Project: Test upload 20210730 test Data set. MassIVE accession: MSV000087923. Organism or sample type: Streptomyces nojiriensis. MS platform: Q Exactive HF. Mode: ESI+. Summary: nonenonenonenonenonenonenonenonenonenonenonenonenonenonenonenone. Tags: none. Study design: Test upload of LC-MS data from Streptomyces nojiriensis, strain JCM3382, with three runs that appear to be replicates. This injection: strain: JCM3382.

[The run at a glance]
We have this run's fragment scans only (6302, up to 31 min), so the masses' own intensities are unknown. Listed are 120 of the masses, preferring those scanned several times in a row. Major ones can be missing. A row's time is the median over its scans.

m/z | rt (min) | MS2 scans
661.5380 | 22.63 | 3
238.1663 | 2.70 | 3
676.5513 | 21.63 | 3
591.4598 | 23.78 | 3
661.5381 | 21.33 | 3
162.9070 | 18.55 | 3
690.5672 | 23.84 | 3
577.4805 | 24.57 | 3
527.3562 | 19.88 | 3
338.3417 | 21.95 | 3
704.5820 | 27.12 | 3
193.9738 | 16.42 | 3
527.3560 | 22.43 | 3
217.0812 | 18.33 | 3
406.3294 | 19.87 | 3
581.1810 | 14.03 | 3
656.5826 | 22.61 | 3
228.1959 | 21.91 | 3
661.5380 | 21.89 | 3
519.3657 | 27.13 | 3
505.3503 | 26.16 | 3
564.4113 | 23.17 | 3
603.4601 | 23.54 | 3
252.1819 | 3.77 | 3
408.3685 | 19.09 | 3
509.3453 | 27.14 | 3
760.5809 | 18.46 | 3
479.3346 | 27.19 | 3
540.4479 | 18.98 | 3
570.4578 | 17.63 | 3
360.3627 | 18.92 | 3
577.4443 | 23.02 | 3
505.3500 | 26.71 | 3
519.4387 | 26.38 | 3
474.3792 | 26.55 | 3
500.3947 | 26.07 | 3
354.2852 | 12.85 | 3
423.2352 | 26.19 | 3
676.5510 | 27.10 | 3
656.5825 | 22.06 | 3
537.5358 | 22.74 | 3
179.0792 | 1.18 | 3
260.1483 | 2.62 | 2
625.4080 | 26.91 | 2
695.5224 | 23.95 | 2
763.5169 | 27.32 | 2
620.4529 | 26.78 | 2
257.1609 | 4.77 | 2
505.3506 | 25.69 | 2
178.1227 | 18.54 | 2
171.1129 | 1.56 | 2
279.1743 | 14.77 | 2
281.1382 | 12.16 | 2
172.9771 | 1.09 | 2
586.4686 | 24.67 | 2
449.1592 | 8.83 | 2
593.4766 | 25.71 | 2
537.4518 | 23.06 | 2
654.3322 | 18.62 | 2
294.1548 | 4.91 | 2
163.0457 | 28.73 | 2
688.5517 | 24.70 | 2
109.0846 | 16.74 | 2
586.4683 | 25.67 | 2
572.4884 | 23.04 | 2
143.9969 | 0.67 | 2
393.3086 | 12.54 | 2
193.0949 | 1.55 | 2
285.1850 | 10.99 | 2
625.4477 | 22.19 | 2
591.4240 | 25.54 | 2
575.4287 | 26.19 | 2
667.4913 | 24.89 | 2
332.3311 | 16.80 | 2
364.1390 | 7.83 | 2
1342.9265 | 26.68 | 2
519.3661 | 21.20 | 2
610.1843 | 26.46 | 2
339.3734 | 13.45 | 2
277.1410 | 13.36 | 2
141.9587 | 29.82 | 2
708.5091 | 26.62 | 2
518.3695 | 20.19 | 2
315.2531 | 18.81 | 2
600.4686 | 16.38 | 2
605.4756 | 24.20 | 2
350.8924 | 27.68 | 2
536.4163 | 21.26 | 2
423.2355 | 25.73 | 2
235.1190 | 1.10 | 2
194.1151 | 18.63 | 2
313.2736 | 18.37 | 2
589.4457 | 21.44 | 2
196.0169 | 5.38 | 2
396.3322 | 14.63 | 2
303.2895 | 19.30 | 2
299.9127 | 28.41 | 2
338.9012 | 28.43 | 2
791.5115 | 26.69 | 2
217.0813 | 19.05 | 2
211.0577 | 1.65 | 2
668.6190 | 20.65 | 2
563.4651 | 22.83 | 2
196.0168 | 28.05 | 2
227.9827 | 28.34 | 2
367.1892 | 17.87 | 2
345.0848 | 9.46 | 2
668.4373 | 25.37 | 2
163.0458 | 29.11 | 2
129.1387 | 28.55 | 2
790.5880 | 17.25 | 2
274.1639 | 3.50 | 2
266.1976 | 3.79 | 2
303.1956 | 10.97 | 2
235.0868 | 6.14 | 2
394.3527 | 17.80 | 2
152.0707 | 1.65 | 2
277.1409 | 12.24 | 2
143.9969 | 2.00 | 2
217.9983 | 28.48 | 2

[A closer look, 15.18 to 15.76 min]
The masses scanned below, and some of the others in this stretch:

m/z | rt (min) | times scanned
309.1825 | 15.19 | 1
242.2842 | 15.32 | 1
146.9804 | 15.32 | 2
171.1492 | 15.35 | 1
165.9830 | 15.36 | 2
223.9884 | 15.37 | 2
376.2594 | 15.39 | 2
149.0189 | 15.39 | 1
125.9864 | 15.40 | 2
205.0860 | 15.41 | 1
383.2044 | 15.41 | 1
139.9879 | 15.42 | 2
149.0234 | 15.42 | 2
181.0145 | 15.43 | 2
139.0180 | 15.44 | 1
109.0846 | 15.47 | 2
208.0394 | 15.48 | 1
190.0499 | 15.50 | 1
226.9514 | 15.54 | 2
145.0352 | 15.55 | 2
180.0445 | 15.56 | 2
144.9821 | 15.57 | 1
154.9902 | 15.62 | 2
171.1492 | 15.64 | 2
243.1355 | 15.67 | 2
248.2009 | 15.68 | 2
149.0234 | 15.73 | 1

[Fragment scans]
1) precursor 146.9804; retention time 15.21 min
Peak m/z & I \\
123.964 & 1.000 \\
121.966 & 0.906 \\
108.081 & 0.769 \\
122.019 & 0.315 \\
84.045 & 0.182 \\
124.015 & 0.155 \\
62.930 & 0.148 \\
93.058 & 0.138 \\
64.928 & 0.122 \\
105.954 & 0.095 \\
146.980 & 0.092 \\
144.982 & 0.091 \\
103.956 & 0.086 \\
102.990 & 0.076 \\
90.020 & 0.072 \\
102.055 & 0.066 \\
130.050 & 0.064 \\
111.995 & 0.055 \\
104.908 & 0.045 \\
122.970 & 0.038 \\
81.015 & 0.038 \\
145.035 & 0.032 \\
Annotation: Unknown.

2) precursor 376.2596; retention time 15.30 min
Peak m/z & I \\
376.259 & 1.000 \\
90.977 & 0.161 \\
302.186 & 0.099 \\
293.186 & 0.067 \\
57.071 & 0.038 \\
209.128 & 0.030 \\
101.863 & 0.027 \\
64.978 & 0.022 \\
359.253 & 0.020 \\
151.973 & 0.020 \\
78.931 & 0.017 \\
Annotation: Ion formula probably C21H34N3O3+.

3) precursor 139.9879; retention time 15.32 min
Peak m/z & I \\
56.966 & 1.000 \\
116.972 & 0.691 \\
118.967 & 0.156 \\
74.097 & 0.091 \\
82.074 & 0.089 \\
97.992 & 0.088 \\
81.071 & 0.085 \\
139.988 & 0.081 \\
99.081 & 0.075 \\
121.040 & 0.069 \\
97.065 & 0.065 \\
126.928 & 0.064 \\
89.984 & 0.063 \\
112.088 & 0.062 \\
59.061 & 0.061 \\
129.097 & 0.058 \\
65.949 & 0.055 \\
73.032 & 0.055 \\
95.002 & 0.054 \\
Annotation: Likely inorganic or metal-containing ion. Confidence 0.80.

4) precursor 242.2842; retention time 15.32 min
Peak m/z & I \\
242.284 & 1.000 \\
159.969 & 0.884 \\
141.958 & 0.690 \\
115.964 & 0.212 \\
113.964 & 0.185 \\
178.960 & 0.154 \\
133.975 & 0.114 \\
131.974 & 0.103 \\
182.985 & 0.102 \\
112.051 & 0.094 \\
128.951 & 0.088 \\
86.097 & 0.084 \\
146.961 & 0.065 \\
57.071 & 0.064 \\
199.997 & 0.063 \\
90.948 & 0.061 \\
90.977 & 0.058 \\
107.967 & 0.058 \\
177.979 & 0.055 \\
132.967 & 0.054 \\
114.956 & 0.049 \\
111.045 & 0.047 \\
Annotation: Likely inorganic or metal-containing ion. Confidence 0.80.

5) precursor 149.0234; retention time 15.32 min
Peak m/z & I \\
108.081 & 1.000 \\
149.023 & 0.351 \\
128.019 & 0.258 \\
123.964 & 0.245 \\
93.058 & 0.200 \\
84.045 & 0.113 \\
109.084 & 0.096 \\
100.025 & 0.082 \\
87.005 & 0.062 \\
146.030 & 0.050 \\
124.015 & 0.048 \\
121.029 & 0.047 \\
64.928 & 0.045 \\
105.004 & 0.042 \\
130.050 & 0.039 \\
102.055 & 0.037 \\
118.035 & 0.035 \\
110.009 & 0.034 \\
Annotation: Ion formula probably C8H5O3+. Possibly formed in the source. Much of the strong signal is not assigned to this ion.

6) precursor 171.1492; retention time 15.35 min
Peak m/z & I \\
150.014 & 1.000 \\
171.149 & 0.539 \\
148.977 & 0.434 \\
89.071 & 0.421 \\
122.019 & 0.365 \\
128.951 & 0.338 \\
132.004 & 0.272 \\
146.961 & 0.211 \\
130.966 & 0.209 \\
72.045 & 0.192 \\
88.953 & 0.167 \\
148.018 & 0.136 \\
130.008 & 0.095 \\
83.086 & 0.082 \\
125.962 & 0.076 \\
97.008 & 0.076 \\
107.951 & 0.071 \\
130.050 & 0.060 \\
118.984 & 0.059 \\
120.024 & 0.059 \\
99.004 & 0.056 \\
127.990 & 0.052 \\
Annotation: Ion formula probably C9H19N2O+. This spectrum alone may not be enough to confirm it. Much of the strong signal is not assigned to this ion.

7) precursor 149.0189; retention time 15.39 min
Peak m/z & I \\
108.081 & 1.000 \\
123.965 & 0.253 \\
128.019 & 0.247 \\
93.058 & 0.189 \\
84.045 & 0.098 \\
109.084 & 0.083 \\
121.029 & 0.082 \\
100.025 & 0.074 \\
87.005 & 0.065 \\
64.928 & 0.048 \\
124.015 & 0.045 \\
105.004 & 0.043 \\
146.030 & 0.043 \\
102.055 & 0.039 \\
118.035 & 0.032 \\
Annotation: Unknown.

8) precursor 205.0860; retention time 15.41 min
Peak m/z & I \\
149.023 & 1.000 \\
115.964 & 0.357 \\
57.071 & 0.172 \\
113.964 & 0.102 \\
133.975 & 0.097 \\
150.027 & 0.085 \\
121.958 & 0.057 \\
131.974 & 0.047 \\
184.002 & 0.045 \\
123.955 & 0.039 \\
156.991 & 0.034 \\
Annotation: Composition C12H13O3+; not identified further. Confidence 1.00.
Peak formulas, by exact mass: 57.071 C4H9+ | 149.023 C8H5O3+ loss of C4H8

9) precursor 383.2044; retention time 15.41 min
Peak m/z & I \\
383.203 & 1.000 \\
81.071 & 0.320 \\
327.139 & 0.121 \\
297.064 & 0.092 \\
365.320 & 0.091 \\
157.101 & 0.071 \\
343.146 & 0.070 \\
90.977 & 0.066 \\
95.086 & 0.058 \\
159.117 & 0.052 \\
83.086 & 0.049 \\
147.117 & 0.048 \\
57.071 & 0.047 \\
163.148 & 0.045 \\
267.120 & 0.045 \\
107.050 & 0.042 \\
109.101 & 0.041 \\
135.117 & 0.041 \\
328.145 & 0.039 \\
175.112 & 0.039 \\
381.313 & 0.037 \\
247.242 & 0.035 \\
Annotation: [M+Na]+ of C18H32O7; a weak lead is Tributyl citrate, CCCCOC(=O)CC(O)(CC(=O)OCCCC)C(=O)OCCCC or something close to it. This spectrum alone may not be enough to confirm it. Confidence 0.52.
Peak formulas, by exact mass: 57.071 C4H9+ | 81.071 C6H9+ | 83.086 C6H11+ | 95.086 C7H11+ | 107.050 C7H7O+ | 109.101 C8H13+ | 135.117 C10H15+ | 147.117 C11H15+ | 157.101 C12H13+ | 159.117 C12H15+ | 163.148 C12H19+ | 175.112 C12H15O+ | 267.120 C12H20NaO5+ | 383.203 C18H32NaO7+ (precursor)
Chance of each structure for C18H32O7 [M+Na]+: Tributyl citrate, CCCCOC(=O)CC(O)(CC(=O)OCCCC)C(=O)OCCCC (0.37) | tris(2-methylpropyl) 2-hydroxypropane-1,2,3-tricarboxylate, CC(C)COC(=O)CC(O)(CC(=O)OCC(C)C)C(=O)OCC(C)C (0.06) | dibutyl 2-(1-butylperoxyethenyl)-2-hydroxybutanedioate, C=C(OOCCCC)C(O)(CC(=O)OCCCC)C(=O)OCCCC (0.05) | something else (0.52)

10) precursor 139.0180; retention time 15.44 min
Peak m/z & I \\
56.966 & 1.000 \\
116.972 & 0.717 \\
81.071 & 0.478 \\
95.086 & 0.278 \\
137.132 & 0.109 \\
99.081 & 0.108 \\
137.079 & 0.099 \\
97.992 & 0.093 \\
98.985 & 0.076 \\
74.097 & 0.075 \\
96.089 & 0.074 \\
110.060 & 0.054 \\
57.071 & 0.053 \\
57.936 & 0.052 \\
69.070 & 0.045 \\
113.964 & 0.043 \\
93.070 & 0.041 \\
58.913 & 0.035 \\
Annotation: Unassigned.

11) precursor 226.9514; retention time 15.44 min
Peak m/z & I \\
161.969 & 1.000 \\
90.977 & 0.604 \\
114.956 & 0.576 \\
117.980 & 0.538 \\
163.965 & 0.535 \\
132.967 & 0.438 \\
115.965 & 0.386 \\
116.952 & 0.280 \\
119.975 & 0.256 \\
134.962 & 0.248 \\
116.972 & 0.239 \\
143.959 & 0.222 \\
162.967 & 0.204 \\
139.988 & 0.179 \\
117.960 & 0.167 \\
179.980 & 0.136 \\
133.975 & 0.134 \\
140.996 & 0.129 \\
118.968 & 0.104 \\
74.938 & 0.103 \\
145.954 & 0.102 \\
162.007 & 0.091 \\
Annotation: Likely salt cluster ion. Confidence 0.80.

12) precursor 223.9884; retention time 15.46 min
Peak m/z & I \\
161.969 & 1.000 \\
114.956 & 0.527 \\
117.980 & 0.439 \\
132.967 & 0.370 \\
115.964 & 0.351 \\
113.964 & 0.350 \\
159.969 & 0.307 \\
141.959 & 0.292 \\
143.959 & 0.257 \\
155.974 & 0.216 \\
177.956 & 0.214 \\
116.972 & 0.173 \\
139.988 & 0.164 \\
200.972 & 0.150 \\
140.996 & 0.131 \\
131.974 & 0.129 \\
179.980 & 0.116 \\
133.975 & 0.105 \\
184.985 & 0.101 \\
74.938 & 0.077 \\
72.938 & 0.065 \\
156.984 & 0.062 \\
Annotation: Likely inorganic or metal-containing ion. Confidence 0.80.

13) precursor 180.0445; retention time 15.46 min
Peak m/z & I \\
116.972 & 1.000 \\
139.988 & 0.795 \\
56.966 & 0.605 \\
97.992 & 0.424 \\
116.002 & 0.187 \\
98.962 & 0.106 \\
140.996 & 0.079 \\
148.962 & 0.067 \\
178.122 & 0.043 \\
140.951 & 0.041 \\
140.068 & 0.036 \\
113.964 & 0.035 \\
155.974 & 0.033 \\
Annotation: Likely inorganic or metal-containing ion. Confidence 0.80.

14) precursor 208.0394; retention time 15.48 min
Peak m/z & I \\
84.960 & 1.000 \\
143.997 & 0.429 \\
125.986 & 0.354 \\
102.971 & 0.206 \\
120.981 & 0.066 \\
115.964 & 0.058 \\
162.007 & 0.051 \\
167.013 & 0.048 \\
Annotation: Reads as calcium adduct ion (CaC7H10N3O2+). Confidence 0.80.

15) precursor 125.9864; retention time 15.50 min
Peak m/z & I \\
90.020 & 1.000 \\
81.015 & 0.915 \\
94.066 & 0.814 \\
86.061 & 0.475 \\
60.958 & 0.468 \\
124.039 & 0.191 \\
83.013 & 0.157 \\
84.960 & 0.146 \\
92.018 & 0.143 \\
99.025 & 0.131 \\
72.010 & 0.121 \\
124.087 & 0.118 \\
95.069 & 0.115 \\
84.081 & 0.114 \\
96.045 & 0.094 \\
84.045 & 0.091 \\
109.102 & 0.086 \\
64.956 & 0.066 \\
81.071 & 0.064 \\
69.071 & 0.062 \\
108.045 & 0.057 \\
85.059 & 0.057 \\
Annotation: Not annotated.

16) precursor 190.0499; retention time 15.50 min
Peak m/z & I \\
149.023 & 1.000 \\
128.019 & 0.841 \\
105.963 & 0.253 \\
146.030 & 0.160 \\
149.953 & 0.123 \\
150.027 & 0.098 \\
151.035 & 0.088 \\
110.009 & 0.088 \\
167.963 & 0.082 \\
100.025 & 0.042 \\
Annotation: Ion formula probably C10H8NO3+. Much of the strong signal is not assigned to this ion.

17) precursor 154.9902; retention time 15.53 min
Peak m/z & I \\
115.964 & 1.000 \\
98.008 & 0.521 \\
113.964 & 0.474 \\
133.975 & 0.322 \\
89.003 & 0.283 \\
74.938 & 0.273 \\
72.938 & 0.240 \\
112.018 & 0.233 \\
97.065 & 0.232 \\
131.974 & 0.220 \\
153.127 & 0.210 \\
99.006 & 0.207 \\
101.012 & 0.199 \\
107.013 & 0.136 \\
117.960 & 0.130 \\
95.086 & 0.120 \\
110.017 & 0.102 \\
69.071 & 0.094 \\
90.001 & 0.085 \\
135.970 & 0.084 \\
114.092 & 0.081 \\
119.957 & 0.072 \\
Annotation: Likely inorganic or metal-containing ion. Confidence 0.80.

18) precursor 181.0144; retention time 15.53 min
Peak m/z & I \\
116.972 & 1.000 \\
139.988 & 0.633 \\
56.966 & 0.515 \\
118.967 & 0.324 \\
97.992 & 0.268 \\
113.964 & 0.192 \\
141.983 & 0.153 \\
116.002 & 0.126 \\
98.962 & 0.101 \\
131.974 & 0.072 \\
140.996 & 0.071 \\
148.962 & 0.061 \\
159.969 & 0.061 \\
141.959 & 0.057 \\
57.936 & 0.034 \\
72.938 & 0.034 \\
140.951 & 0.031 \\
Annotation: Likely inorganic or metal-containing ion. Confidence 0.80.

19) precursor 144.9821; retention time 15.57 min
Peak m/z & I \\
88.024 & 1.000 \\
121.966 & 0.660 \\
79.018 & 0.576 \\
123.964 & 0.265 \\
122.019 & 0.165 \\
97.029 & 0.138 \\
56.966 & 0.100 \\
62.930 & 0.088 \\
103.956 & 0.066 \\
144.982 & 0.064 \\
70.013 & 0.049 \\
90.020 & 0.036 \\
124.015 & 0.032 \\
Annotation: No confident match or formula.

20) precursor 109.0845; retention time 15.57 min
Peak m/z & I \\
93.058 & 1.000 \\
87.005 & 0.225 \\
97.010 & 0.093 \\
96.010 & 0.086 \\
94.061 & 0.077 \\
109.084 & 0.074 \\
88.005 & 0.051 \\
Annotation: [M+H]+ of C7H9N, probably N-Methylaniline, CNc1ccccc1. The selected precursor is its M+1 isotope peak. Confidence 0.77.

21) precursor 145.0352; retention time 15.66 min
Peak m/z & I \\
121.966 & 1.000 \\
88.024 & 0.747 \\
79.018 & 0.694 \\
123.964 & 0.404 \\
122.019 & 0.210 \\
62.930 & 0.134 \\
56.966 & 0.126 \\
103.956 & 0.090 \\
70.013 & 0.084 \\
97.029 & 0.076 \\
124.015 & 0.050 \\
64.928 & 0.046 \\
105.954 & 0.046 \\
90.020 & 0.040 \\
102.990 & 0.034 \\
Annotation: Unassigned.

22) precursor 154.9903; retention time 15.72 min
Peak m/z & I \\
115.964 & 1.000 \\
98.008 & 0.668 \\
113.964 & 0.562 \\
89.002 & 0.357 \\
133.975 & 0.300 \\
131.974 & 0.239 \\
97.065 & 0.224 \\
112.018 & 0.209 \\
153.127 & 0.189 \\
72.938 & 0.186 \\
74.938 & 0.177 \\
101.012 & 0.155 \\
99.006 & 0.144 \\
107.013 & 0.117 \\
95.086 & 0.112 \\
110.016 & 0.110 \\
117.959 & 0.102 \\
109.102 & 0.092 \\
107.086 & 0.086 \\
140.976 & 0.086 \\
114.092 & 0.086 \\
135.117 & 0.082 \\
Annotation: Likely inorganic or metal-containing ion. A better scan would help confirm this. Confidence 0.78.

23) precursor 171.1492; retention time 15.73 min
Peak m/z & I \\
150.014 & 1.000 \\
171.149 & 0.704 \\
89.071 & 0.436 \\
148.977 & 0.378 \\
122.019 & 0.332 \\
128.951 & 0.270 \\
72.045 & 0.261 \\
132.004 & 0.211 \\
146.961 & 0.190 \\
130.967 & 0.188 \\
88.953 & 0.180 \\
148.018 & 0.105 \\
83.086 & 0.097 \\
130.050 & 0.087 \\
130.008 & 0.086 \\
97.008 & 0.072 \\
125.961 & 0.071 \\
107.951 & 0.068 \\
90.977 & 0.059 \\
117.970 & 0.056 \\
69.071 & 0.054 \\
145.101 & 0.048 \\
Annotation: Ion formula probably C9H19N2O+. This spectrum alone may not be enough to confirm it. Much of the strong signal is not assigned to this ion.

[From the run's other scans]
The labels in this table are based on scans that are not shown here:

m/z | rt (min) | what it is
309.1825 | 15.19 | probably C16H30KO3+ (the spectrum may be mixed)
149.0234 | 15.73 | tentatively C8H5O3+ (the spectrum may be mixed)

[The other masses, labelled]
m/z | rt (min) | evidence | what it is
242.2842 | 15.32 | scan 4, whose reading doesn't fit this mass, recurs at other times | unknown (perhaps background, or a peak's tail)
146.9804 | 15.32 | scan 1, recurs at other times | unknown (perhaps background, or a peak's tail)
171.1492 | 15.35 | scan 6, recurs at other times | tentatively C9H19N2O+ (the spectrum may be mixed) (perhaps background, or a peak's tail)
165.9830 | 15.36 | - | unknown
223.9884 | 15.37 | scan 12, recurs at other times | probably an inorganic or metal-containing ion (perhaps background, or a peak's tail)
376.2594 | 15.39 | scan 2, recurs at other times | tentatively C21H34N3O3+ (perhaps background, or a peak's tail)
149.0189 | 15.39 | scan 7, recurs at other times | unknown (perhaps background, or a peak's tail)
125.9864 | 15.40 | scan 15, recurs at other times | unknown (perhaps background, or a peak's tail)
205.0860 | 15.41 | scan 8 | C12H13O3+
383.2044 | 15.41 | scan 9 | tentatively Tributyl citrate or an isomer, C18H32O7 [M+Na]+, usually a lab contaminant
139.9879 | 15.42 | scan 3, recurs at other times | probably an inorganic or metal-containing ion (perhaps background, or a peak's tail)
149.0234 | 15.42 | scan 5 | tentatively C8H5O3+ (the spectrum may be mixed)
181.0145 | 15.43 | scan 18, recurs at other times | probably an inorganic or metal-containing ion (perhaps background, or a peak's tail)
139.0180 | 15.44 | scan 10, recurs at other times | unknown (perhaps background, or a peak's tail)
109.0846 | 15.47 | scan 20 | perhaps an isotope peak of C7H10N+
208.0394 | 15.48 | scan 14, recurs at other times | probably a calcium adduct ion (perhaps background, or a peak's tail)
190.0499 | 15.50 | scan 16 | tentatively C10H8NO3+ (the spectrum may be mixed)
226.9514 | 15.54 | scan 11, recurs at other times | probably a salt cluster ion (perhaps background, or a peak's tail)
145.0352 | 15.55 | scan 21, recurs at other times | unknown (perhaps background, or a peak's tail)
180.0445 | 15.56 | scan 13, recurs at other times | probably an inorganic or metal-containing ion (perhaps background, or a peak's tail)
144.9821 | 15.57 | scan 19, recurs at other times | unknown (perhaps background, or a peak's tail)
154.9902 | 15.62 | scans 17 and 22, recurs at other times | probably an inorganic or metal-containing ion (perhaps background, or a peak's tail)
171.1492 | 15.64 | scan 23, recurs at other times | tentatively C9H19N2O+ (the spectrum may be mixed) (perhaps background, or a peak's tail)
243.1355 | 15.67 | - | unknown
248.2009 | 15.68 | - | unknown